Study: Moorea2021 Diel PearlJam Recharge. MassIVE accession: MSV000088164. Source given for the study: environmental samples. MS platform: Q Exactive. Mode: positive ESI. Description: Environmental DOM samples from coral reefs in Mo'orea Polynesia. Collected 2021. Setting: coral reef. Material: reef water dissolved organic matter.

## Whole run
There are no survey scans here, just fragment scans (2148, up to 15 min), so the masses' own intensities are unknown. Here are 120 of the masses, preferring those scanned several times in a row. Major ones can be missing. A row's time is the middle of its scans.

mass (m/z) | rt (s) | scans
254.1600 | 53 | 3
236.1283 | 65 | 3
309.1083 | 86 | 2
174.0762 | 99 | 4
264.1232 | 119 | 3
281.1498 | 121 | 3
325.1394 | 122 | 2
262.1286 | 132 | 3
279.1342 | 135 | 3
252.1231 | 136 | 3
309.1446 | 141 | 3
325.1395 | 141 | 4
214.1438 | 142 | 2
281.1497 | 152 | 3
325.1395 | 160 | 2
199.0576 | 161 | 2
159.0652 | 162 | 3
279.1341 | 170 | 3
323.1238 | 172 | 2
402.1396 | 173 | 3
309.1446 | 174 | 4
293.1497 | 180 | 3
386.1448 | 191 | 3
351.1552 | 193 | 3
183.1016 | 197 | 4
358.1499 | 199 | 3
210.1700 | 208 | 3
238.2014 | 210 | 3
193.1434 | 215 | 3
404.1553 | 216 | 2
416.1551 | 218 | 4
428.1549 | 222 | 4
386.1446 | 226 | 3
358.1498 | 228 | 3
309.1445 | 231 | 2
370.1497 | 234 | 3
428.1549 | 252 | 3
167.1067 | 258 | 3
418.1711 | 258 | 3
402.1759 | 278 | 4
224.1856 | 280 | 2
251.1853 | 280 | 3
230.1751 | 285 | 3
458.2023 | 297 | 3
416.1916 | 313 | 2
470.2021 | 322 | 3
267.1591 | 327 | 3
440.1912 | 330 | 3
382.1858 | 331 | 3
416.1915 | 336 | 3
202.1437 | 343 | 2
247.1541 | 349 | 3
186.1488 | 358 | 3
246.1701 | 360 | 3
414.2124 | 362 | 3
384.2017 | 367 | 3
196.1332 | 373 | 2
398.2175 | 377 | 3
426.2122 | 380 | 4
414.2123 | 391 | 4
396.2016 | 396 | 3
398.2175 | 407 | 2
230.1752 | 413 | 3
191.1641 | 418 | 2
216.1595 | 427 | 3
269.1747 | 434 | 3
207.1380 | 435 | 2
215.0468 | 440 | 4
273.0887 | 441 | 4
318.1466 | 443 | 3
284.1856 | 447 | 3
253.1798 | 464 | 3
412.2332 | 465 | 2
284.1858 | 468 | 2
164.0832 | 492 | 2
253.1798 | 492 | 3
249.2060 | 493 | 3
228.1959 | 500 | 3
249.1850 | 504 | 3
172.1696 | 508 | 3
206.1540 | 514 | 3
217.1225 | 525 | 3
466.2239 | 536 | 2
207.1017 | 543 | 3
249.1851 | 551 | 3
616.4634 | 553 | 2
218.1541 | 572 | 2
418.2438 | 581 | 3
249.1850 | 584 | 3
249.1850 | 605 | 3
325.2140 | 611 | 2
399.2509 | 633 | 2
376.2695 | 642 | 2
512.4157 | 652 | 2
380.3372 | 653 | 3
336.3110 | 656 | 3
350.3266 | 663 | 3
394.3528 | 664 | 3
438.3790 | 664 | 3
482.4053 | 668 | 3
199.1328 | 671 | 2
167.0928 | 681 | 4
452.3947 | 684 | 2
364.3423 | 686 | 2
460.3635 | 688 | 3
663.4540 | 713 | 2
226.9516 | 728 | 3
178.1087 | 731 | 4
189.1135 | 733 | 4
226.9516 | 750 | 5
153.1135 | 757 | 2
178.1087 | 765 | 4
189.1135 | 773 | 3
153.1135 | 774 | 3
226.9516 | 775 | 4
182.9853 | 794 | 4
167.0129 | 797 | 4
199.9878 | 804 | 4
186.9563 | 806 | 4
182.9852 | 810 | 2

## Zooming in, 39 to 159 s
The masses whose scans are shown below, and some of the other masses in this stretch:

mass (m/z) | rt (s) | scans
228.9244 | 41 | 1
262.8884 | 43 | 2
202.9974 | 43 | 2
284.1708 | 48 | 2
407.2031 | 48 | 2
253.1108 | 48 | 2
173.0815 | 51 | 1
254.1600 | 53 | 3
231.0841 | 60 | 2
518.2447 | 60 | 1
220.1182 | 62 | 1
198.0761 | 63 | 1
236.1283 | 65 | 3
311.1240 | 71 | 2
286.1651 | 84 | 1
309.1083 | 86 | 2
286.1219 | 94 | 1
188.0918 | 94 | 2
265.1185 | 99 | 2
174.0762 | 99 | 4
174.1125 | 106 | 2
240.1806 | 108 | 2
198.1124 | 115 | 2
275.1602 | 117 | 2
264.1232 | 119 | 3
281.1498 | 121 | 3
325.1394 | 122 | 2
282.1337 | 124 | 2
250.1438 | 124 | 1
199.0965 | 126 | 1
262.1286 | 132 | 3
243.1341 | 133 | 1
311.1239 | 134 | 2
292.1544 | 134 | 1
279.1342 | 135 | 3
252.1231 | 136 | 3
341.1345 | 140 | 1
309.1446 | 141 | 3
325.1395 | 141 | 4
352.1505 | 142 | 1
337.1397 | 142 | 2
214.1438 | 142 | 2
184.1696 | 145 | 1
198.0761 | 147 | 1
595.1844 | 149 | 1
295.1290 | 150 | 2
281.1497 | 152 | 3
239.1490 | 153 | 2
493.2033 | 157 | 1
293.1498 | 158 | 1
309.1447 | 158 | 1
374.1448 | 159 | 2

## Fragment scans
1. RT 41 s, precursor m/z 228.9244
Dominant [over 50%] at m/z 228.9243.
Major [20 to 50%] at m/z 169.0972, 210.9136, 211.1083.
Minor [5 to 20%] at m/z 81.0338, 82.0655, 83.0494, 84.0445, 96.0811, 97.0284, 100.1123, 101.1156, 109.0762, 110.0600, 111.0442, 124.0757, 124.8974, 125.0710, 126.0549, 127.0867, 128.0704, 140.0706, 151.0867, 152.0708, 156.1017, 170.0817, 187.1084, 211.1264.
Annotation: Reads as inorganic or metal-containing ion. A better scan would help confirm this. Confidence 0.78.

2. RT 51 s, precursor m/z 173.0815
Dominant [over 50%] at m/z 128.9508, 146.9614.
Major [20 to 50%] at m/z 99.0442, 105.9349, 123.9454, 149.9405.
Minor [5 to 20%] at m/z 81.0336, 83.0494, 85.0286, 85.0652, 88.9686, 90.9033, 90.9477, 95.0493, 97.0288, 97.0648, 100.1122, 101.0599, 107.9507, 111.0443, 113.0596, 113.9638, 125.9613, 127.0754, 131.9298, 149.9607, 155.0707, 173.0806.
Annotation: Best ion formula, uncertain: C8H13O4+. May be an in-source fragment. Some main peaks are unassigned, so the spectrum may be mixed.

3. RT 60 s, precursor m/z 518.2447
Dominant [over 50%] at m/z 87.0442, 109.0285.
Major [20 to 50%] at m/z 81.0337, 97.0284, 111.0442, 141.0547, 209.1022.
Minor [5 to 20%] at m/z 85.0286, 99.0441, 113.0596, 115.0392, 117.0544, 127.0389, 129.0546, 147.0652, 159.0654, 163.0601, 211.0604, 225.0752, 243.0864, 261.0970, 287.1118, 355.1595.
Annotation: Likely formula C20H36O14 ([M+NH4]+, ion C20H40NO14+). Confidence 0.98.
Peaks: 81.0337: C5H5O+; 85.0286: C4H5O2+; 87.0442: C4H7O2+; 97.0284: C5H5O2+; 99.0441: C5H7O2+; 109.0285: C6H5O2+; 111.0442: C6H7O2+; 113.0596: C6H9O2+; 115.0392: C5H7O3+; 117.0544: C5H9O3+; 127.0389: C6H7O3+; 129.0546: C6H9O3+; 141.0547: C7H9O3+; 147.0652: C6H11O4+; 159.0654: C7H11O4+; 163.0601: C6H11O5+; 209.1022: C8H17O6+; 211.0604: C10H11O5+; 225.0752: C11H13O5+; 243.0864: C11H15O6+; 261.0970: C11H17O7+; 355.1595: C14H27O10+

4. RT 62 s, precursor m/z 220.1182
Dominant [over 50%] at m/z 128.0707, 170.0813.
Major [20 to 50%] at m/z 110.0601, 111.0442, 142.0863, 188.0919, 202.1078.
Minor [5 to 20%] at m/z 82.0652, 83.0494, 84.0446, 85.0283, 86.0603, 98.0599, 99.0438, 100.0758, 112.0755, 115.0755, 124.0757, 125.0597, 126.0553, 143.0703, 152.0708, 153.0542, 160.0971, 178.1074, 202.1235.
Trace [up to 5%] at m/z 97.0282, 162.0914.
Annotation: Likely formula C9H17NO5 ([M+H]+, ion C9H18NO5+). Confidence 0.98.
Peaks: 82.0652: C5H8N+; 83.0494: C5H7O+; 84.0446: C4H6NO+; 85.0283: C4H5O2+; 86.0603: C4H8NO+; 97.0282: C5H5O2+; 98.0599: C5H8NO+; 99.0438: C5H7O2+; 100.0758: C5H10NO+; 110.0601: C6H8NO+; 111.0442: C6H7O2+; 112.0755: C6H10NO+; 115.0755: C6H11O2+; 124.0757: C7H10NO+; 125.0597: C7H9O2+; 126.0553: C6H8NO2+; 128.0707: C6H10NO2+; 142.0863: C7H12NO2+; 143.0703: C7H11O3+; 152.0708: C8H10NO2+; 153.0542: C8H9O3+; 160.0971: C7H14NO3+; 170.0813: C8H12NO3+; 178.1074: C7H16NO4+; 188.0919: C8H14NO4+; 202.1078: C9H16NO4+

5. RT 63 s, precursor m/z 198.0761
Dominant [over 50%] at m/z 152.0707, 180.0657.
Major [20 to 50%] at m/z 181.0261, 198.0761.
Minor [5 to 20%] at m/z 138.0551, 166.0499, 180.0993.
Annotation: Ion formula C9H12NO4+; adduct and structure open. Confidence 1.00.
Peaks: 138.0551: C7H8NO2+; 152.0707: C8H10NO2+; 166.0499: C8H8NO3+; 180.0657: C9H10NO3+; 198.0761: C9H12NO4+ precursor

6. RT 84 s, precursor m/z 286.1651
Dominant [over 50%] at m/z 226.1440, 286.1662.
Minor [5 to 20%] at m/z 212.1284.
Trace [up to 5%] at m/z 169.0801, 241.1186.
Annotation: Ion formula C14H24NO5+; adduct and structure open. Confidence 0.99.
Peaks: 212.1284: C11H18NO3+; 226.1440: C12H20NO3+; 286.1662: C14H24NO5+ precursor

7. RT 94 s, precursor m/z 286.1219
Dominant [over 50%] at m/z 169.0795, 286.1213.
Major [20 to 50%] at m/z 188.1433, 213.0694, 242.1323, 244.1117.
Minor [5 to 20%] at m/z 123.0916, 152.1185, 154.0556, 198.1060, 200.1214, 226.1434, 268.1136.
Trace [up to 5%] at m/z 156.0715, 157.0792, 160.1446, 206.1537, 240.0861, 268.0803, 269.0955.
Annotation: Likely formula C12H19N3O3S ([M+H]+, ion C12H20N3O3S+). Confidence 0.79.
Structure candidates for C12H19N3O3S [M+H]+, most likely first: CSc1c(CC(C(=O)[O-])N(C)C(C)=O)[n+](C)cn1C (in silico) 20%; other 80%
Peaks: 123.0916: C7H11N2+; 152.1185: C8H14N3+; 157.0792: C7H13N2S+; 169.0795: C8H13N2S+; 198.1060: C9H16N3S+; 200.1214: C9H18N3S+; 213.0694: C9H13N2O2S+; 226.1434: C12H20NO3+; 242.1323: C11H20N3OS+; 244.1117: C10H18N3O2S+; 269.0955: C12H17N2O3S+; 286.1213: C12H20N3O3S+ precursor

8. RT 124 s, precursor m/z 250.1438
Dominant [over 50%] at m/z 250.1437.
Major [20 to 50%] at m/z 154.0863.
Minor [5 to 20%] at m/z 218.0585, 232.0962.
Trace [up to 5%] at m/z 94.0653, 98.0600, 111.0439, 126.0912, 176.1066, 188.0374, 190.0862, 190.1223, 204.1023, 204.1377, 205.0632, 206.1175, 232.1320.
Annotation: Ion formula C14H20NO3+; adduct and structure open. Confidence 0.99.
Peaks: 94.0653: C6H8N+; 98.0600: C5H8NO+; 111.0439: C6H7O2+; 126.0912: C7H12NO+; 154.0863: C8H12NO2+; 176.1066: C11H14NO+; 190.0862: C11H12NO2+; 190.1223: C12H16NO+; 204.1023: C12H14NO2+; 204.1377: C13H18NO+; 206.1175: C12H16NO2+; 250.1437: C14H20NO3+ precursor

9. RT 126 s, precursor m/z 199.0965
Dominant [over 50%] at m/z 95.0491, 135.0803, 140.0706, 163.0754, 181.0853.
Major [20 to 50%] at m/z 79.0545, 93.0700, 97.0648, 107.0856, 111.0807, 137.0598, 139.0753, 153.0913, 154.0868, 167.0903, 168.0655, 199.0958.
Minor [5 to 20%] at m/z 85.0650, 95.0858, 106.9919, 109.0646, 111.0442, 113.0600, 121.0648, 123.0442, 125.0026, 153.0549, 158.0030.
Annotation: Likely formula C10H14O4 ([M+H]+, ion C10H15O4+). Confidence 0.85.
Peaks: 79.0545: C6H7+; 85.0650: C5H9O+; 93.0700: C7H9+; 95.0491: C6H7O+; 95.0858: C7H11+; 97.0648: C6H9O+; 107.0856: C8H11+; 109.0646: C7H9O+; 111.0442: C6H7O2+; 111.0807: C7H11O+; 113.0600: C6H9O2+; 121.0648: C8H9O+; 123.0442: C7H7O2+; 135.0803: C9H11O+; 137.0598: C8H9O2+; 139.0753: C8H11O2+; 153.0549: C8H9O3+; 153.0913: C9H13O2+; 163.0754: C10H11O2+; 181.0853: C10H13O3+; 199.0958: C10H15O4+ precursor

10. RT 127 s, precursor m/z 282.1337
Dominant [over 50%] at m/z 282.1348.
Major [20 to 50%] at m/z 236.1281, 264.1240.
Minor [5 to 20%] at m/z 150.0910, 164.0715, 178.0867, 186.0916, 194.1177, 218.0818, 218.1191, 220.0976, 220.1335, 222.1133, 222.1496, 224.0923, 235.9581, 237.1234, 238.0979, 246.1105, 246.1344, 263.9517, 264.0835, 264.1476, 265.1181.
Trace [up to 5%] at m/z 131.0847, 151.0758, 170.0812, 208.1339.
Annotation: Likely formula C14H19NO5 ([M+H]+, ion C14H20NO5+). Confidence 0.90.
Peaks: 131.0847: C10H11+; 150.0910: C9H12NO+; 151.0758: C9H11O2+; 164.0715: C9H10NO2+; 170.0812: C8H12NO3+; 178.0867: C10H12NO2+; 186.0916: C12H12NO+; 194.1177: C11H16NO2+; 208.1339: C12H18NO2+; 218.0818: C12H12NO3+; 220.0976: C12H14NO3+; 220.1335: C13H18NO2+; 222.1133: C12H16NO3+; 224.0923: C11H14NO4+; 236.1281: C13H18NO3+; 264.1240: C14H18NO4+; 282.1348: C14H20NO5+ precursor

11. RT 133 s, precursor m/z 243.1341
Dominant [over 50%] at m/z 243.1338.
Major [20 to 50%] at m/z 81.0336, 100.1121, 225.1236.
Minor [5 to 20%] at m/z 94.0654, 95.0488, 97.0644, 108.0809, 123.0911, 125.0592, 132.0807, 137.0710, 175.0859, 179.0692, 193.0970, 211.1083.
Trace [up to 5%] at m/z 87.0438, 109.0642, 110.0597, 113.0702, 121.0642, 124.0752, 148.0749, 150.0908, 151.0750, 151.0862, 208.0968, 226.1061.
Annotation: Likely formula C11H18N2O4 ([M+H]+, ion C11H19N2O4+). Confidence 0.85.
Peaks: 81.0336: C5H5O+; 87.0438: C4H7O2+; 94.0654: C6H8N+; 95.0488: C6H7O+; 97.0644: C6H9O+; 100.1121: C6H14N+; 108.0809: C7H10N+; 109.0642: C7H9O+; 110.0597: C6H8NO+; 113.0702: C5H9N2O+; 121.0642: C8H9O+; 123.0911: C7H11N2+; 124.0752: C7H10NO+; 125.0592: C7H9O2+; 132.0807: C9H10N+; 137.0710: C7H9N2O+; 148.0749: C9H10NO+; 150.0908: C9H12NO+; 151.0750: C9H11O2+; 151.0862: C8H11N2O+; 175.0859: C10H11N2O+; 193.0970: C10H13N2O2+; 208.0968: C11H14NO3+; 211.1083: C10H15N2O3+; 225.1236: C11H17N2O3+; 243.1338: C11H19N2O4+ precursor

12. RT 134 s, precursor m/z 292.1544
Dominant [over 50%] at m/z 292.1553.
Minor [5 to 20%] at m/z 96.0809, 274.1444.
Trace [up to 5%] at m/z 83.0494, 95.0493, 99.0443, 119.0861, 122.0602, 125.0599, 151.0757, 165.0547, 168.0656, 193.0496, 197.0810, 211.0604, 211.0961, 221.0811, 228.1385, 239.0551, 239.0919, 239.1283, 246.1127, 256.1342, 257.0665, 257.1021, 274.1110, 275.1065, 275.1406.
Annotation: Likely formula C16H21NO4 ([M+H]+, ion C16H22NO4+). Confidence 0.88.
Structure candidates for C16H21NO4 [M+H]+, most likely first: O=C1CC2CC3C(=O)C4(O)N5CCCC13C4(C2)C(O)CC5 10%; other 90%
Peaks: 83.0494: C5H7O+; 95.0493: C6H7O+; 96.0809: C6H10N+; 99.0443: C5H7O2+; 119.0861: C9H11+; 122.0602: C7H8NO+; 125.0599: C7H9O2+; 151.0757: C9H11O2+; 165.0547: C9H9O3+; 168.0656: C8H10NO3+; 193.0496: C10H9O4+; 197.0810: C10H13O4+; 211.0961: C11H15O4+; 221.0811: C12H13O4+; 228.1385: C15H18NO+; 239.1283: C13H19O4+; 246.1127: C14H16NO3+; 256.1342: C16H18NO2+; 274.1444: C16H20NO3+; 292.1553: C16H22NO4+ precursor

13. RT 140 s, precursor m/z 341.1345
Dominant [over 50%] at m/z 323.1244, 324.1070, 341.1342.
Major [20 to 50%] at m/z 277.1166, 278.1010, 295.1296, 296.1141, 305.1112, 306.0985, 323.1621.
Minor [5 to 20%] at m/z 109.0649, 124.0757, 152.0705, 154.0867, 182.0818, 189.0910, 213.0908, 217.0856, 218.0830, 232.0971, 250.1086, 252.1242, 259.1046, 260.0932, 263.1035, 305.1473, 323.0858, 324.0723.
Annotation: Ion formula C15H21N2O7+; adduct and structure open. Confidence 0.99.
Peaks: 109.0649: C7H9O+; 124.0757: C7H10NO+; 152.0705: C8H10NO2+; 154.0867: C8H12NO2+; 182.0818: C9H12NO3+; 189.0910: C12H13O2+; 213.0908: C14H13O2+; 217.0856: C13H13O3+; 232.0971: C13H14NO3+; 252.1242: C13H18NO4+; 259.1046: C11H17NO6+•; 263.1035: C13H15N2O4+; 295.1296: C14H19N2O5+; 323.1244: C15H19N2O6+; 341.1342: C15H21N2O7+ precursor

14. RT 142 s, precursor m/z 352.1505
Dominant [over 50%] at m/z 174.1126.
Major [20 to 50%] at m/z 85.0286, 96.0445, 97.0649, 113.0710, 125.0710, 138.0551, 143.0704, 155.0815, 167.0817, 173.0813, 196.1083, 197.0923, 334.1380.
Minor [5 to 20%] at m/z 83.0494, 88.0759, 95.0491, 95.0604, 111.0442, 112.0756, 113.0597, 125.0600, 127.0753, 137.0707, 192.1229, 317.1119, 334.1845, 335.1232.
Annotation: Ion formula C16H22N3O6+; adduct and structure open. Confidence 0.91.
Peaks: 83.0494: C5H7O+; 85.0286: C4H5O2+; 88.0759: C4H10NO+; 95.0491: C6H7O+; 95.0604: C5H7N2+; 96.0445: C5H6NO+; 97.0649: C6H9O+; 111.0442: C6H7O2+; 112.0756: C6H10NO+; 113.0597: C6H9O2+; 113.0710: C5H9N2O+; 125.0600: C7H9O2+; 125.0710: C6H9N2O+; 137.0707: C7H9N2O+; 138.0551: C7H8NO2+; 143.0704: C7H11O3+; 155.0815: C7H11N2O2+; 167.0817: C8H11N2O2+; 173.0813: C8H13O4+; 174.1126: C8H16NO3+; 192.1229: C8H18NO4+; 196.1083: C9H14N3O2+; 197.0923: C9H13N2O3+; 335.1232: C16H19N2O6+

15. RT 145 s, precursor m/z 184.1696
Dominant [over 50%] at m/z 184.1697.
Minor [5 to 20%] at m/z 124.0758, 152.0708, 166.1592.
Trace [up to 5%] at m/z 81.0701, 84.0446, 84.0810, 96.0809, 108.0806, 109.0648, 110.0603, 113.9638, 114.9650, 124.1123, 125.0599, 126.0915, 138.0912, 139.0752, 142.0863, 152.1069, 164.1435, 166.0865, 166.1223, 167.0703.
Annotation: Likely formula C11H21NO ([M+H]+, ion C11H22NO+).

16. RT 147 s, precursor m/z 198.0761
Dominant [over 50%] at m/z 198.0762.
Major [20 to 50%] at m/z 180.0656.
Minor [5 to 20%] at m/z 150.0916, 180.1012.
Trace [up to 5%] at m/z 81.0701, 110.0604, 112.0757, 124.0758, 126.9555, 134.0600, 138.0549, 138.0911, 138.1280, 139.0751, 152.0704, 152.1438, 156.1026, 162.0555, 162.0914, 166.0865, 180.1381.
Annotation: Ion formula C9H12NO4+; adduct and structure open. Confidence 1.00.
Peaks: 81.0701: C6H9+; 110.0604: C6H8NO+; 112.0757: C6H10NO+; 124.0758: C7H10NO+; 134.0600: C8H8NO+; 138.0549: C7H8NO2+; 139.0751: C8H11O2+; 152.0704: C8H10NO2+; 162.0555: C9H8NO2+; 180.0656: C9H10NO3+; 198.0762: C9H12NO4+ precursor

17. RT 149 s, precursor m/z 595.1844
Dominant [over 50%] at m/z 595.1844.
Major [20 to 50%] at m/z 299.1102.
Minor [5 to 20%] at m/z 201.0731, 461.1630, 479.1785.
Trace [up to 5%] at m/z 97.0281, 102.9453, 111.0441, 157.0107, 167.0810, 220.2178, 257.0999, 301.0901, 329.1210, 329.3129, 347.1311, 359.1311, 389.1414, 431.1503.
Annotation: Likely formula C22H36O17 ([M+Na]+, ion C22H36NaO17+). Confidence 0.96. Class: Organooxygen compounds.
Peaks: 97.0281: C5H5O2+; 111.0441: C6H7O2+; 157.0107: C4H6NaO5+; 201.0731: C7H14NaO5+; 257.0999: C10H18NaO6+; 299.1102: C12H20NaO7+; 301.0901: C11H18NaO8+; 329.1210: C13H22NaO8+; 347.1311: C13H24NaO9+; 359.1311: C14H24NaO9+; 389.1414: C15H26NaO10+; 461.1630: C18H30NaO12+; 595.1844: C22H36NaO17+ precursor

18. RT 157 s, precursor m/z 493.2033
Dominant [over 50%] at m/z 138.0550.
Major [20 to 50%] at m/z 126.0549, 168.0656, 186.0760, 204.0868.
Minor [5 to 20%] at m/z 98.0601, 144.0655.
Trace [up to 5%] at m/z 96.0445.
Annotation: Ion formula C20H33N2O12+; adduct and structure open. Confidence 1.00.
Peaks: 96.0445: C5H6NO+; 98.0601: C5H8NO+; 126.0549: C6H8NO2+; 138.0550: C7H8NO2+; 144.0655: C6H10NO3+; 168.0656: C8H10NO3+; 186.0760: C8H12NO4+; 204.0868: C8H14NO5+

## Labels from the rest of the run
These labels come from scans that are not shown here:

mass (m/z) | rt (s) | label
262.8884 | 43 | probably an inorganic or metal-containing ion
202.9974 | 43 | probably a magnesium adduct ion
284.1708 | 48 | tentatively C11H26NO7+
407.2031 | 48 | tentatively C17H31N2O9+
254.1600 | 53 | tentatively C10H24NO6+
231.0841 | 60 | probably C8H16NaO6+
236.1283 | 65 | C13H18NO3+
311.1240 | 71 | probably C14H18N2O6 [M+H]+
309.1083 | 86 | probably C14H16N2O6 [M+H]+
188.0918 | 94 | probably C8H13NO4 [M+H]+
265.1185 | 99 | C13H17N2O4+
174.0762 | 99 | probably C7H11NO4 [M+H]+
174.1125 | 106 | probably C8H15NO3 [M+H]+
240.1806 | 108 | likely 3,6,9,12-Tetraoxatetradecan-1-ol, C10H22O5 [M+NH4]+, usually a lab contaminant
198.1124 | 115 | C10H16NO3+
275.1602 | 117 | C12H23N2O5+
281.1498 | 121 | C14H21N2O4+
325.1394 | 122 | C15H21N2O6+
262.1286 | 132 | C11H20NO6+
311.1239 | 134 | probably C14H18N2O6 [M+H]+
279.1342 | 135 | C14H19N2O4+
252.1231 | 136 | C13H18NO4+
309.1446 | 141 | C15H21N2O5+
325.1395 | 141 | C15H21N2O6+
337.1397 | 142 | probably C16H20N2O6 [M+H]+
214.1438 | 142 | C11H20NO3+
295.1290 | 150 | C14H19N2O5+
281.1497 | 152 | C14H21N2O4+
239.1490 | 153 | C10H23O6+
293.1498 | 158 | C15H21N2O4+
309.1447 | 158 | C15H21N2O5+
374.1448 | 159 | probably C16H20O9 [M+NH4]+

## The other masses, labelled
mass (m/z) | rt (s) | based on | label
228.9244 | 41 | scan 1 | probably an inorganic or metal-containing ion
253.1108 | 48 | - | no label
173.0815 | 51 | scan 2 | tentatively C8H13O4+ (the spectrum may be mixed)
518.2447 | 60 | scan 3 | probably C20H36O14 [M+NH4]+
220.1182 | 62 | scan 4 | probably C9H17NO5 [M+H]+
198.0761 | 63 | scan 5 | C9H12NO4+
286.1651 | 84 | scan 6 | C14H24NO5+
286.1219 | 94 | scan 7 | probably C12H19N3O3S [M+H]+
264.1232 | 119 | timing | probably [M+H-H2O]+ of the molecule that gives 282.1337 (C14H19NO5)
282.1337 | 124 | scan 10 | probably C14H19NO5 [M+H]+
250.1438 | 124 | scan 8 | C14H20NO3+
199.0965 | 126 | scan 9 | probably C10H14O4 [M+H]+
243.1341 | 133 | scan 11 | probably C11H18N2O4 [M+H]+
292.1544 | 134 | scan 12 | probably C16H21NO4 [M+H]+
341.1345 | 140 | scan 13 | C15H21N2O7+
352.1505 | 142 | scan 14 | C16H22N3O6+
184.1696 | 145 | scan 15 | probably C11H21NO [M+H]+
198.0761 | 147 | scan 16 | C9H12NO4+
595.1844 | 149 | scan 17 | probably C22H36O17 [M+Na]+
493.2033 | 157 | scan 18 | C20H33N2O12+

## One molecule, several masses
- At 124 s, 2 masses probably come from one molecule, C14H19NO5: 282.1337 [M+H]+ and 264.1232 [M+H-H2O]+.